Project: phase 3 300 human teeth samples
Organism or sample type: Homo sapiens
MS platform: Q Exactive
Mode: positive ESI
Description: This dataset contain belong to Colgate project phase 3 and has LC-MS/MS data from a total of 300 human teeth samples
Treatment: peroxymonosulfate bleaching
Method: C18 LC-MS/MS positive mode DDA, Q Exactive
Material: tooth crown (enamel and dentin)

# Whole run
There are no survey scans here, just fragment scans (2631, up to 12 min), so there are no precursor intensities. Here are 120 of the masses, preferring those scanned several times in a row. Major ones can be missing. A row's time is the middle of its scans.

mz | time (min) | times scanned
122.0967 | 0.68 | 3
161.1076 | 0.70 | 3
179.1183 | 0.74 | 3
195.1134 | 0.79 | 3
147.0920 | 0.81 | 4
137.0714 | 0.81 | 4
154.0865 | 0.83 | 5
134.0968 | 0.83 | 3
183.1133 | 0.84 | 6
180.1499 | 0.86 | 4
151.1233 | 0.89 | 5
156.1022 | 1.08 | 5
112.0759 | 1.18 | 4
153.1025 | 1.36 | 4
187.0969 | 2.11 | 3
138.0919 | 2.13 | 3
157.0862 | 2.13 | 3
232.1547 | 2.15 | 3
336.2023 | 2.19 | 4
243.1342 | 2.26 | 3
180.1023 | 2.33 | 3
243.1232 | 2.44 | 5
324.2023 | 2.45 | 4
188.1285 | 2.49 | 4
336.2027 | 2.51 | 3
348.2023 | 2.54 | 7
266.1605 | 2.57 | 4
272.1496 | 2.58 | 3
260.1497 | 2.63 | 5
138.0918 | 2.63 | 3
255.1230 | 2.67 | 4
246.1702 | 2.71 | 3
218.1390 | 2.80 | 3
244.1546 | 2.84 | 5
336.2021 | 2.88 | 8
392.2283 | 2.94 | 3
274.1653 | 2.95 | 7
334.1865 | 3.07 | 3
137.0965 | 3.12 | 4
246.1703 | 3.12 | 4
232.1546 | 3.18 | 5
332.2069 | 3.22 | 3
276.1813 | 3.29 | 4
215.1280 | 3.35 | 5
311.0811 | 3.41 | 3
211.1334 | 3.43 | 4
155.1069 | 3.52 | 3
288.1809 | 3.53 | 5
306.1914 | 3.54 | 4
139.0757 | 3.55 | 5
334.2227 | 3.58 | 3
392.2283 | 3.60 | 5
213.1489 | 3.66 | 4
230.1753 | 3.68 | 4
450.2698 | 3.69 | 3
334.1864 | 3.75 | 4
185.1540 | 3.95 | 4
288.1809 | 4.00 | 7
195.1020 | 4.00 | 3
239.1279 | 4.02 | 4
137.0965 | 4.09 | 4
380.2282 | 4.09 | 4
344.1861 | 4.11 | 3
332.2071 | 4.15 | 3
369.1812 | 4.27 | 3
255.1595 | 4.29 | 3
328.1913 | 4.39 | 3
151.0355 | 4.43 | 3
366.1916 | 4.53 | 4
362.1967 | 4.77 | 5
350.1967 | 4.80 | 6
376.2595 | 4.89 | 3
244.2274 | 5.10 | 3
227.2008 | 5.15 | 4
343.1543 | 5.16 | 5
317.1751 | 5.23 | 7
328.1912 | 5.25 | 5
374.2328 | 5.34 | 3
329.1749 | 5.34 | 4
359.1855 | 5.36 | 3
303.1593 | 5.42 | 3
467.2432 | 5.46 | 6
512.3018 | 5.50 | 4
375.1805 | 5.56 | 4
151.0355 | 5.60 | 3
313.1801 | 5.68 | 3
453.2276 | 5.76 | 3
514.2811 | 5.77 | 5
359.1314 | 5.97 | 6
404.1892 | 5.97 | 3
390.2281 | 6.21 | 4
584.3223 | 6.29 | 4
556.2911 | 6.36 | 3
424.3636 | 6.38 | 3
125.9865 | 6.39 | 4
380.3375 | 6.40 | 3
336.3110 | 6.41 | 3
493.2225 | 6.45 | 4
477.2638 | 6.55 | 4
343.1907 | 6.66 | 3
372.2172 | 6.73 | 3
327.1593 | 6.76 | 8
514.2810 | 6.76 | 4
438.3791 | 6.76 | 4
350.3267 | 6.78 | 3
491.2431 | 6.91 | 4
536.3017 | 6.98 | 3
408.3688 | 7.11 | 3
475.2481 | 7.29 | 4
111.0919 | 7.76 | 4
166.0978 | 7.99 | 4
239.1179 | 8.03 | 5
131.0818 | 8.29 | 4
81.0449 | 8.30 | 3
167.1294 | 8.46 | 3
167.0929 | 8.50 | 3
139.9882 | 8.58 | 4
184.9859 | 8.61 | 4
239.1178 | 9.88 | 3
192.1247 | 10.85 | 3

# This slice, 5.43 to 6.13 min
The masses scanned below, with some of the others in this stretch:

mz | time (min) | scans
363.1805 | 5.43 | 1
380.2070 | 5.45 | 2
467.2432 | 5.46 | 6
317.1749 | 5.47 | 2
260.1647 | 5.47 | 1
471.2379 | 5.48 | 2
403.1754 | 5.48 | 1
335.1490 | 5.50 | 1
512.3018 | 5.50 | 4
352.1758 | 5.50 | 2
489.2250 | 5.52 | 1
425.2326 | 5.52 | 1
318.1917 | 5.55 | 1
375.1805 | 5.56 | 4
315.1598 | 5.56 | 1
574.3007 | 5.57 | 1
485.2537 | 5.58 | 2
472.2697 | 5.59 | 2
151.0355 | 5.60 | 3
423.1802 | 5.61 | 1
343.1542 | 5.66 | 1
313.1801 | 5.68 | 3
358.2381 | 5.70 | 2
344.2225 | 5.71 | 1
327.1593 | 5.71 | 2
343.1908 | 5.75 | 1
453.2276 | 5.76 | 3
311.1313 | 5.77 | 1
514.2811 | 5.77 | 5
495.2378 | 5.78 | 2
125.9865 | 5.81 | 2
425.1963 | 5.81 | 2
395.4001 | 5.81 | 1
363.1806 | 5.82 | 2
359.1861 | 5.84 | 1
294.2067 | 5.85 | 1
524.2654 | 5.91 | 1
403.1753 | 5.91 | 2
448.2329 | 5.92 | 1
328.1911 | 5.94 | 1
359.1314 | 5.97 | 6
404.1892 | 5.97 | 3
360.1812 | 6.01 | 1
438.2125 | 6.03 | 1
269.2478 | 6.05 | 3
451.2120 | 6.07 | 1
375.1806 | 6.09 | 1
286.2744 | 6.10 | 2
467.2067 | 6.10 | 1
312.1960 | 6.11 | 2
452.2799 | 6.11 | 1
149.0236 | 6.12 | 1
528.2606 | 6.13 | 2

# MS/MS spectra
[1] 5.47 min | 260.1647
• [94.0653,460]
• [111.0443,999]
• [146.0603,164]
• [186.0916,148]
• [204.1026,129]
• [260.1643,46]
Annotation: C16H22NO2+; most likely C16H21NO2 as [M+H]+. No structure assigned. (p = 0.87). Class: Benzene and substituted derivatives.
Fragment ions:
- m/z 94.0653 C6H8N+
- m/z 111.0443 C6H7O2+
- m/z 146.0603 C9H8NO+
- m/z 186.0916 C12H12NO+ (loss of C4H10O)
- m/z 204.1026 C12H14NO2+ (loss of C4H8)
- m/z 260.1643 C16H22NO2+ precursor

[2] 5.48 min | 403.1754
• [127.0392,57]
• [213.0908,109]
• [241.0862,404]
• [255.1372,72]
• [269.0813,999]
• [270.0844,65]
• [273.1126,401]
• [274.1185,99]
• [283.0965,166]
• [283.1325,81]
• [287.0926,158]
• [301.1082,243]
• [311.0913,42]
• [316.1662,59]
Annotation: C22H27O7+; most likely C22H26O7 as [M+H]+. No structure assigned. (p = 0.86).
Fragment ions:
- m/z 127.0392 C6H7O3+
- m/z 213.0908 C14H13O2+
- m/z 241.0862 C15H13O3+
- m/z 269.0813 C16H13O4+
- m/z 273.1126 C16H17O4+
- m/z 283.0965 C17H15O4+
- m/z 287.0926 C16H15O5+
- m/z 301.1082 C17H17O5+

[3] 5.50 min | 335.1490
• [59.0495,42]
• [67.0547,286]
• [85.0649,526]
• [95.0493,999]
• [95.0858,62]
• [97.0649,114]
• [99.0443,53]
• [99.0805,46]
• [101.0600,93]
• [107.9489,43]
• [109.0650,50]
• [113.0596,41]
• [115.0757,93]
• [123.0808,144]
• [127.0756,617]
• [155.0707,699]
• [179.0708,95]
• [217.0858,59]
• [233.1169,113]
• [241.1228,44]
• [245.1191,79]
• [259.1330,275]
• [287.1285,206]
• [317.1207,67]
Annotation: Ion formula probably C18H23O6+. (p = 0.55).
Fragment ions:
- m/z 59.0495 C3H7O+
- m/z 67.0547 C5H7+
- m/z 85.0649 C5H9O+
- m/z 95.0493 C6H7O+
- m/z 95.0858 C7H11+
- m/z 97.0649 C6H9O+
- m/z 99.0443 C5H7O2+
- m/z 99.0805 C6H11O+
- m/z 101.0600 C5H9O2+
- m/z 109.0650 C7H9O+
- m/z 113.0596 C6H9O2+
- m/z 115.0757 C6H11O2+
- m/z 127.0756 C7H11O2+
- m/z 155.0707 C8H11O3+
- m/z 179.0708 C10H11O3+
- m/z 217.0858 C13H13O3+
- m/z 233.1169 C14H17O3+
- m/z 241.1228 C16H17O2+ (loss of C2H6O4)
- m/z 259.1330 C16H19O3+ (loss of C2H4O3)
- m/z 287.1285 C17H19O4+ (loss of CH4O2)

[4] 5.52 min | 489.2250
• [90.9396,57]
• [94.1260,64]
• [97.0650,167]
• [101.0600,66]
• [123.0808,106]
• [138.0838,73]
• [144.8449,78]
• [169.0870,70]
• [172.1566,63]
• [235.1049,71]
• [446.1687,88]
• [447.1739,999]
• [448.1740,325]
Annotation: Ion formula probably C28H34NaO6+. Another ion of the same compound would help confirm this.

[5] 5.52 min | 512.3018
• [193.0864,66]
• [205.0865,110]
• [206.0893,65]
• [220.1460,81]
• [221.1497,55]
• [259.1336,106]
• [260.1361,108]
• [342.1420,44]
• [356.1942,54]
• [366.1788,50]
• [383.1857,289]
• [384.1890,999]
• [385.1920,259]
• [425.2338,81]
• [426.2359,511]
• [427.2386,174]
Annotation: Ion formula probably C30H42NO6+. Another ion of the same compound would help confirm this.

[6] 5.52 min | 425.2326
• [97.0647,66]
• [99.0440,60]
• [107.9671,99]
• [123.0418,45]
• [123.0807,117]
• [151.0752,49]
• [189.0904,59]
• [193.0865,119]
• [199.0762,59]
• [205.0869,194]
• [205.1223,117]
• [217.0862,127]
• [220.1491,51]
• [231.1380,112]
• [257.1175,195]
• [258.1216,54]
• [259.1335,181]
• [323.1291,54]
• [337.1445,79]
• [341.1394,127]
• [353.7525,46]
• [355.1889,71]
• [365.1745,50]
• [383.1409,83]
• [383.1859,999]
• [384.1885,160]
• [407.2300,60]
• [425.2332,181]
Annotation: C26H33O5+; most likely C26H32O5 as [M+H]+. No structure assigned. A better scan would help confirm this. (p = 0.79).
Fragment ions:
- m/z 97.0647 C6H9O+
- m/z 99.0440 C5H7O2+
- m/z 151.0752 C9H11O2+
- m/z 193.0865 C11H13O3+
- m/z 199.0762 C13H11O2+
- m/z 205.0869 C12H13O3+
- m/z 205.1223 C13H17O2+
- m/z 217.0862 C13H13O3+
- m/z 231.1380 C15H19O2+
- m/z 257.1175 C16H17O3+
- m/z 259.1335 C16H19O3+
- m/z 323.1291 C20H19O4+
- m/z 337.1445 C21H21O4+ (loss of C5H12O)
- m/z 341.1394 C20H21O5+ (loss of C6H12)
- m/z 383.1859 C23H27O5+ (loss of C3H6)
- m/z 425.2332 C26H33O5+ precursor

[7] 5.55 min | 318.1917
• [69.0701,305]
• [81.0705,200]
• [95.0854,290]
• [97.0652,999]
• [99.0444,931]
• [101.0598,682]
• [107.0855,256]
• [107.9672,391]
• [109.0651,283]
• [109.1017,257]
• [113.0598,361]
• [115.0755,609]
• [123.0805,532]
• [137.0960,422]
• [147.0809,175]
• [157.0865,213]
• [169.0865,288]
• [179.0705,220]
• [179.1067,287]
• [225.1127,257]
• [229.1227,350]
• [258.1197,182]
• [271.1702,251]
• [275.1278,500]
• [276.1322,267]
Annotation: C15H28NO6+; most likely C15H24O6 as [M+NH4]+. No structure assigned. (p = 0.85).
Fragment ions:
- m/z 69.0701 C5H9+
- m/z 81.0705 C6H9+
- m/z 95.0854 C7H11+
- m/z 97.0652 C6H9O+
- m/z 99.0444 C5H7O2+
- m/z 101.0598 C5H9O2+
- m/z 107.0855 C8H11+
- m/z 109.0651 C7H9O+
- m/z 109.1017 C8H13+
- m/z 113.0598 C6H9O2+
- m/z 115.0755 C6H11O2+
- m/z 137.0960 C9H13O+
- m/z 147.0809 C10H11O+
- m/z 157.0865 C8H13O3+
- m/z 169.0865 C9H13O3+
- m/z 225.1127 C12H17O4+
- m/z 229.1227 C15H17O2+
Ranked candidates for C15H24O6 [M+NH4]+:
- CC=COC1C(C2COC(C)(C)O2)OC2OC(C)(C)OC21, p=11%
- none of these, p=89%

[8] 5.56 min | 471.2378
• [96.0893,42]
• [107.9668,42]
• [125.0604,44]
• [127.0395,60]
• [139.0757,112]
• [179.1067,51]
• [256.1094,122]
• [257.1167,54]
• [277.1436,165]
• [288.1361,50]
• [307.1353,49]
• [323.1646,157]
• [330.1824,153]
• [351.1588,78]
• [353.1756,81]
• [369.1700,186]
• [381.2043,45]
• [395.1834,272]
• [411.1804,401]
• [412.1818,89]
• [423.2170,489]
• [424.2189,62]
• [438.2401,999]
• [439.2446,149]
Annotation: Ion formula probably C27H35O7+. Another ion of the same compound would help confirm this. (p = 0.73).
Fragment ions:
- m/z 125.0604 C7H9O2+
- m/z 127.0395 C6H7O3+
- m/z 139.0757 C8H11O2+
- m/z 179.1067 C11H15O2+
- m/z 256.1094 C16H16O3+•
- m/z 277.1436 C16H21O4+
- m/z 323.1646 C21H23O3+
- m/z 330.1824 C20H26O4+•
- m/z 353.1756 C22H25O4+
- m/z 369.1700 C22H25O5+
- m/z 411.1804 C24H27O6+ (loss of C3H8O)
- m/z 423.2170 C26H31O5+ (loss of CH4O2)

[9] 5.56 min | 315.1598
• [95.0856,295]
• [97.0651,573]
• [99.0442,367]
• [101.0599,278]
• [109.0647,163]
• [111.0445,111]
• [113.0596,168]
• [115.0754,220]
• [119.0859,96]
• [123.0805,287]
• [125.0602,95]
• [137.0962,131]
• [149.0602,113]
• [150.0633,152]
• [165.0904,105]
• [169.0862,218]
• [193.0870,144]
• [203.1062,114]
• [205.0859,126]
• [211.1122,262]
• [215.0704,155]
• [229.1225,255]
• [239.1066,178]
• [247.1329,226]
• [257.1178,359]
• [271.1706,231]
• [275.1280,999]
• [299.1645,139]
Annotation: C19H23O4+; most likely C19H22O4 as [M+H]+. No structure assigned. A better scan would help confirm this. (p = 0.72).
Fragment ions:
- m/z 95.0856 C7H11+
- m/z 97.0651 C6H9O+
- m/z 99.0442 C5H7O2+
- m/z 101.0599 C5H9O2+
- m/z 109.0647 C7H9O+
- m/z 111.0445 C6H7O2+
- m/z 113.0596 C6H9O2+
- m/z 115.0754 C6H11O2+
- m/z 119.0859 C9H11+
- m/z 125.0602 C7H9O2+
- m/z 137.0962 C9H13O+
- m/z 149.0602 C9H9O2+
- m/z 165.0904 C10H13O2+
- m/z 169.0862 C9H13O3+
- m/z 193.0870 C11H13O3+
- m/z 203.1062 C13H15O2+
- m/z 205.0859 C12H13O3+
- m/z 211.1122 C15H15O+
- m/z 215.0704 C13H11O3+
- m/z 229.1225 C15H17O2+ (loss of C4H6O2)
- m/z 239.1066 C16H15O2+ (loss of C3H8O2)
- m/z 247.1329 C15H19O3+ (loss of C4H4O)
- m/z 257.1178 C16H17O3+ (loss of C3H6O)
- m/z 271.1706 C18H23O2+ (loss of CO2)
- m/z 275.1280 C16H19O4+ (loss of C3H4)

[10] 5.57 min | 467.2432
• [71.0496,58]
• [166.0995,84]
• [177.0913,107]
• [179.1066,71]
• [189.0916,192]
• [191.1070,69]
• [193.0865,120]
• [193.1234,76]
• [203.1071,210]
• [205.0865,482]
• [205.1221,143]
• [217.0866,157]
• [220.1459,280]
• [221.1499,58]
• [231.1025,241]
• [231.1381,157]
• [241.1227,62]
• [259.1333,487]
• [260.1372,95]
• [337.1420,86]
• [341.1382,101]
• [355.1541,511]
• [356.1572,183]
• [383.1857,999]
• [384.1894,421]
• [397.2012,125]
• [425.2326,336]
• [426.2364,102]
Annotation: C28H35O6+; most likely C28H34O6 as [M+H]+. No structure assigned. (p = 0.75).
Fragment ions:
- m/z 71.0496 C4H7O+
- m/z 177.0913 C11H13O2+
- m/z 179.1066 C11H15O2+
- m/z 189.0916 C12H13O2+
- m/z 191.1070 C12H15O2+
- m/z 193.0865 C11H13O3+
- m/z 193.1234 C12H17O2+
- m/z 203.1071 C13H15O2+
- m/z 205.0865 C12H13O3+
- m/z 205.1221 C13H17O2+
- m/z 217.0866 C13H13O3+
- m/z 220.1459 C14H20O2+•
- m/z 231.1025 C14H15O3+
- m/z 231.1381 C15H19O2+
- m/z 241.1227 C16H17O2+
- m/z 259.1333 C16H19O3+
- m/z 341.1382 C20H21O5+
- m/z 355.1541 C21H23O5+
- m/z 383.1857 C23H27O5+ (loss of C5H8O)
- m/z 397.2012 C24H29O5+ (loss of C4H6O)
- m/z 425.2326 C26H33O5+ (loss of C2H2O)

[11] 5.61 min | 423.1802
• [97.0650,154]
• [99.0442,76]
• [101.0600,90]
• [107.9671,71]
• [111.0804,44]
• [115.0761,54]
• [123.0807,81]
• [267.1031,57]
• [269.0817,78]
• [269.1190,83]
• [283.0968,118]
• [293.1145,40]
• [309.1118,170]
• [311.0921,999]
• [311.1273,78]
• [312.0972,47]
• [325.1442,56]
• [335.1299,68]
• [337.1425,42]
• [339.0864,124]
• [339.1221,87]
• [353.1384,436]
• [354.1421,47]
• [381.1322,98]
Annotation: Likely iron adduct ion: FeC16H35N2O7+. (p = 0.55)

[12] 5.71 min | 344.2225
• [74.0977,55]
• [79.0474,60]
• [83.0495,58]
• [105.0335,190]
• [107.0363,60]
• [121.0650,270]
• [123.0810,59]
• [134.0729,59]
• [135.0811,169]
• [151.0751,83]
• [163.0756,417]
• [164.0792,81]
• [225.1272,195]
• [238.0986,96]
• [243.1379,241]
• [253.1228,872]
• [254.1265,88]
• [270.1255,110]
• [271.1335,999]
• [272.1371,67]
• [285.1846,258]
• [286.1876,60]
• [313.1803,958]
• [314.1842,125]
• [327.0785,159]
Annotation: Ion formula probably C21H30NO3+. (p = 0.63).
Fragment ions:
- m/z 83.0495 C5H7O+
- m/z 105.0335 C7H5O+
- m/z 121.0650 C8H9O+
- m/z 135.0811 C9H11O+
- m/z 151.0751 C9H11O2+
- m/z 163.0756 C10H11O2+
- m/z 225.1272 C16H17O+
- m/z 243.1379 C16H19O2+
- m/z 270.1255 C17H18O3+•
- m/z 271.1335 C17H19O3+ (loss of C4H11N)
- m/z 313.1803 C20H25O3+ (loss of CH5N)

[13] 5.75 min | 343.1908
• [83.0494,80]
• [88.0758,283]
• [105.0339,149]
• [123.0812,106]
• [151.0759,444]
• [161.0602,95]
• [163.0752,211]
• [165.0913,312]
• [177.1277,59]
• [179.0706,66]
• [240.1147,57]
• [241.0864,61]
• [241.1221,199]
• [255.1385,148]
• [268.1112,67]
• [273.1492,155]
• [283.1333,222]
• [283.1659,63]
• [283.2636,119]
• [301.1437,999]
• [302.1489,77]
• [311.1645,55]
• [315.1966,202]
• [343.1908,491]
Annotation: C21H27O4+; most likely C21H26O4 as [M+H]+. No structure assigned. (p = 0.87).
Fragment ions:
- m/z 83.0494 C5H7O+
- m/z 105.0339 C7H5O+
- m/z 151.0759 C9H11O2+
- m/z 161.0602 C10H9O2+
- m/z 163.0752 C10H11O2+
- m/z 165.0913 C10H13O2+
- m/z 177.1277 C12H17O+
- m/z 179.0706 C10H11O3+
- m/z 241.0864 C15H13O3+
- m/z 241.1221 C16H17O2+
- m/z 255.1385 C17H19O2+ (loss of C4H8O2)
- m/z 273.1492 C17H21O3+ (loss of C4H6O)
- m/z 283.1333 C18H19O3+ (loss of C3H8O)
- m/z 301.1437 C18H21O4+ (loss of C3H6)
- m/z 311.1645 C20H23O3+ (loss of CH4O)
- m/z 315.1966 C20H27O3+ (loss of CO)
- m/z 343.1908 C21H27O4+ precursor

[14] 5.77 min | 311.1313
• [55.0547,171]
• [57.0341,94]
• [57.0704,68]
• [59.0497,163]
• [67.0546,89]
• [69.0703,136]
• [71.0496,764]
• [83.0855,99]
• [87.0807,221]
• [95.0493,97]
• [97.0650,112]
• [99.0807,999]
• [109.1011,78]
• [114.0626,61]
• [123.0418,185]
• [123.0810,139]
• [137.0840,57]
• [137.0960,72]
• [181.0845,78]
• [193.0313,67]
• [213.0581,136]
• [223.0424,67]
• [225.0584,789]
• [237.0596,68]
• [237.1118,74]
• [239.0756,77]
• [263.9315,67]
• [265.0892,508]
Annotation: Tentative formulas, best first: C16H23O4S+ 0.35. Losses from the precursor: C2H6O to 265.0892. By mass alone: 137.0960 C9H13O+, 109.1011 C8H13+, 99.0807 C6H11O+, 97.0650 C6H9O+, 95.0493 C6H7O+, 87.0807 C5H11O+, 83.0855 C6H11+, 71.0496 C4H7O+, 69.0703 C5H9+, 67.0546 C5H7+, 59.0497 C3H7O+, 57.0704 C4H9+, 57.0341 C3H5O+, 55.0547 C4H7+.

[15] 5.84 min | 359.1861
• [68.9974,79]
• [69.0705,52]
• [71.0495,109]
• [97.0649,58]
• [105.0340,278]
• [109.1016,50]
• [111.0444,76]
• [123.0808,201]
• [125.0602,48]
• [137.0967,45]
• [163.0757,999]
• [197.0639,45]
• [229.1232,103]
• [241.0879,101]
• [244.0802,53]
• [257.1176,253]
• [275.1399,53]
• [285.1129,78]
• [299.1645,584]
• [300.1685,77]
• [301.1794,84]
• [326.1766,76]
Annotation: Ion formula probably C21H27O5+. (p = 0.81).
Fragment ions:
- m/z 68.9974 C3HO2+
- m/z 69.0705 C5H9+
- m/z 71.0495 C4H7O+
- m/z 97.0649 C6H9O+
- m/z 105.0340 C7H5O+
- m/z 109.1016 C8H13+
- m/z 111.0444 C6H7O2+
- m/z 125.0602 C7H9O2+
- m/z 137.0967 C9H13O+
- m/z 163.0757 C10H11O2+
- m/z 229.1232 C15H17O2+
- m/z 257.1176 C16H17O3+
- m/z 285.1129 C17H17O4+ (loss of C4H10O)
- m/z 299.1645 C19H23O3+ (loss of C2H4O2)

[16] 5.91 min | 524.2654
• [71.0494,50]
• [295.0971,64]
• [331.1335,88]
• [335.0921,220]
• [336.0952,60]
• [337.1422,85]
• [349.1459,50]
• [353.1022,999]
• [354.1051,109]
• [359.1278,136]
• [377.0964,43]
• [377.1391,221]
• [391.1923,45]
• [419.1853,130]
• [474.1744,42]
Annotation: Tentative formulas, best first: C30H38NO7+ 0.54. Top candidate: [M+H]+ of C30H37NO7. If C30H38NO7+: fragments: 419.1853 C26H27O5+, 391.1923 C25H27O4+, 377.1391 C23H21O5+, 353.1022 C20H17O6+, 335.0921 C20H15O5+, 331.1335 C22H19O3+, 295.0971 C18H15O4+, 71.0494 C4H7O+.

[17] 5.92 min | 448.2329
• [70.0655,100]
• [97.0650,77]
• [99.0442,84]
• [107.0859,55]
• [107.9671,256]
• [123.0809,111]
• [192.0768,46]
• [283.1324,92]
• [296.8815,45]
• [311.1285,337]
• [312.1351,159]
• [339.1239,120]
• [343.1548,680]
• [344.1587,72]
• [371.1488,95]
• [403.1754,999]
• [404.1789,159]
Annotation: Losses from the precursor: C2H7N to 403.1754. By mass alone: 107.0859 C8H11+, 99.0442 C5H7O2+, 97.0650 C6H9O+, 70.0655 C4H8N+.

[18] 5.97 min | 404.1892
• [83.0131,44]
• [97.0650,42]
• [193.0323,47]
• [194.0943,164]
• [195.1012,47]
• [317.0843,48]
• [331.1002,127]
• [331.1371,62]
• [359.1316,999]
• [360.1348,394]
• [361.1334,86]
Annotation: Ion formula probably C16H31NNaO9+. Another ion of the same compound would help confirm this. (p = 0.61).
Fragment ions:
- m/z 83.0131 C4H3O2+
- m/z 97.0650 C6H9O+
- m/z 193.0323 C4H10NaO7+
- m/z 195.1012 C11H15O3+
- m/z 317.0843 C11H18NaO9+ (loss of C5H13N)
- m/z 331.1002 C12H20NaO9+ (loss of C4H11N)
- m/z 331.1371 C13H24NaO8+ (loss of C3H7NO)
- m/z 359.1316 C14H24NaO9+ (loss of C2H7N)

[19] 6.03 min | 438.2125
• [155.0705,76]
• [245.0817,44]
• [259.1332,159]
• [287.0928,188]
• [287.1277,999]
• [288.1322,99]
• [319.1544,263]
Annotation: C22H32NO8+; most likely C22H28O8 as [M+NH4]+. No structure assigned. (p = 0.79).
Fragment ions:
- m/z 155.0705 C8H11O3+
- m/z 245.0817 C14H13O4+
- m/z 259.1332 C16H19O3+
- m/z 287.1277 C17H19O4+
- m/z 319.1544 C18H23O5+

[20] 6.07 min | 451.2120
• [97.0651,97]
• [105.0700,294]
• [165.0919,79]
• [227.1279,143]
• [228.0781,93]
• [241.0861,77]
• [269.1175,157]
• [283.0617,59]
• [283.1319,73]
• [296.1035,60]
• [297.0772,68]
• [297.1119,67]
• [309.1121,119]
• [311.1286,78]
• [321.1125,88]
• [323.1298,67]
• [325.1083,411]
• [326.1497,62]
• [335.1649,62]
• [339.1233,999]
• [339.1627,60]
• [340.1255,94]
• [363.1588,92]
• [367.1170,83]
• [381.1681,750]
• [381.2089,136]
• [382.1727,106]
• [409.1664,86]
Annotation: Ion formula probably C27H31O6+. (p = 0.52).
Fragment ions:
- m/z 97.0651 C6H9O+
- m/z 105.0700 C8H9+
- m/z 165.0919 C10H13O2+
- m/z 227.1279 C12H19O4+
- m/z 241.0861 C15H13O3+
- m/z 269.1175 C17H17O3+
- m/z 283.0617 C16H11O5+
- m/z 297.0772 C17H13O5+
- m/z 297.1119 C18H17O4+
- m/z 309.1121 C19H17O4+
- m/z 311.1286 C19H19O4+
- m/z 321.1125 C20H17O4+
- m/z 325.1083 C19H17O5+
- m/z 335.1649 C22H23O3+
- m/z 339.1233 C20H19O5+
- m/z 409.1664 C24H25O6+ (loss of C3H6)

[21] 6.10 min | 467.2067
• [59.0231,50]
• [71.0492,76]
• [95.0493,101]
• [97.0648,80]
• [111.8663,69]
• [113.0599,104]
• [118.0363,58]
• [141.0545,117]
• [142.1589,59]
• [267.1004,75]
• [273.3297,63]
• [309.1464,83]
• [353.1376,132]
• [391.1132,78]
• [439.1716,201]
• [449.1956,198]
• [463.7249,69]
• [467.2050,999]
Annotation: Ion formula probably C27H31O7+. A better scan would help confirm this.

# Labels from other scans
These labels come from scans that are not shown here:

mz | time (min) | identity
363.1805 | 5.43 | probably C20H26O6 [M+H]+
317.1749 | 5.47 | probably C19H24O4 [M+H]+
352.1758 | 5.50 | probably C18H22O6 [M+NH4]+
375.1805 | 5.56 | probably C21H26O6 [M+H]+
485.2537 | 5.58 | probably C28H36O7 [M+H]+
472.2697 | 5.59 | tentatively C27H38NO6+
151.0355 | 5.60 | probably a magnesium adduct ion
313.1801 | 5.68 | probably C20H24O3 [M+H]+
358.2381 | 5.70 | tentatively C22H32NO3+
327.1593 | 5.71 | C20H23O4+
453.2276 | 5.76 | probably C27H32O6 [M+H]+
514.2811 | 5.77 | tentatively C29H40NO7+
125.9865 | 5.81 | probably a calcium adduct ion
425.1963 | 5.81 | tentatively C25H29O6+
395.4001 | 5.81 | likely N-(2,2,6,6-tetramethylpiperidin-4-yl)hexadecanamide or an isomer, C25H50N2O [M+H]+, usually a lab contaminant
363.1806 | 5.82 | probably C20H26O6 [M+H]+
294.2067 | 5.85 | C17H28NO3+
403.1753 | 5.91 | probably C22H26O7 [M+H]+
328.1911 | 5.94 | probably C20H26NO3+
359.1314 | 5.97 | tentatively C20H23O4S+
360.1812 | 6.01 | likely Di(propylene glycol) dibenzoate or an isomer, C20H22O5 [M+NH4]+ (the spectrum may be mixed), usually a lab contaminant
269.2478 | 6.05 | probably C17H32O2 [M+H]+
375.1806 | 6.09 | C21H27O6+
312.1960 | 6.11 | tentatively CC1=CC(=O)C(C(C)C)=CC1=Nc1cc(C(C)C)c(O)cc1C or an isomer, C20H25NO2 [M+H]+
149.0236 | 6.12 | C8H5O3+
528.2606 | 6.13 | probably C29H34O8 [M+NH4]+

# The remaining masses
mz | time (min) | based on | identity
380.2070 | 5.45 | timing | probably [M+NH4]+ of the molecule that gives 363.1805 (C20H26O6)
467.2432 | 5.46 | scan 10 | probably C28H34O6 [M+H]+
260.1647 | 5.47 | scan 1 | probably C16H21NO2 [M+H]+
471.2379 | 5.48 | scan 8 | tentatively C27H35O7+
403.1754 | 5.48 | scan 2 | probably C22H26O7 [M+H]+
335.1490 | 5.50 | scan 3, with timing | probably [M+H]+ of the molecule that gives 352.1758 (C18H22O6)
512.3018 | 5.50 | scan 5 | tentatively C30H42NO6+
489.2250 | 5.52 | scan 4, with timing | probably [M+Na]+ of the molecule that gives 467.2432 (C28H34O6)
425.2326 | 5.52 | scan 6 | probably C26H32O5 [M+H]+
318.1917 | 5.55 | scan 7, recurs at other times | probably C15H24O6 [M+NH4]+ (perhaps background, or a peak's tail)
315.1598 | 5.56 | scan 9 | probably C19H22O4 [M+H]+
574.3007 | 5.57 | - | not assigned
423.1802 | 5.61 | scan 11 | probably an iron adduct ion
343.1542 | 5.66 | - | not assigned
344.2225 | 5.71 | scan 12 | tentatively C21H30NO3+
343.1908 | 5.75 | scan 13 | probably C21H26O4 [M+H]+
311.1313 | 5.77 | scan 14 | not assigned
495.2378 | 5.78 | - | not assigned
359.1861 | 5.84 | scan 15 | tentatively C21H27O5+
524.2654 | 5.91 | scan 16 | not assigned
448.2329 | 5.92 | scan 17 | not assigned
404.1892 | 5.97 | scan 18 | tentatively C16H31NNaO9+
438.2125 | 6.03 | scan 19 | probably C22H28O8 [M+NH4]+
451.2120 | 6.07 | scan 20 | tentatively C27H31O6+
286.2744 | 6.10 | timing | probably [M+NH4]+ of the molecule that gives 269.2478 (C17H32O2)
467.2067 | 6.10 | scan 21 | tentatively C27H31O7+
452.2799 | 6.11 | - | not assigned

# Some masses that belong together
- At 5.43 min, 2 masses probably come from one molecule, C20H26O6: 363.1805 [M+H]+ and 380.2070 [M+NH4]+.
- At 5.46 min, 2 masses probably come from one molecule, C28H34O6: 467.2432 [M+H]+ and 489.2250 [M+Na]+.
- At 5.50 min, 2 masses probably come from one molecule, C18H22O6: 352.1758 [M+NH4]+ and 335.1490 [M+H]+.
- At 6.05 min, 2 masses probably come from one molecule, C17H32O2: 269.2478 [M+H]+ and 286.2744 [M+NH4]+.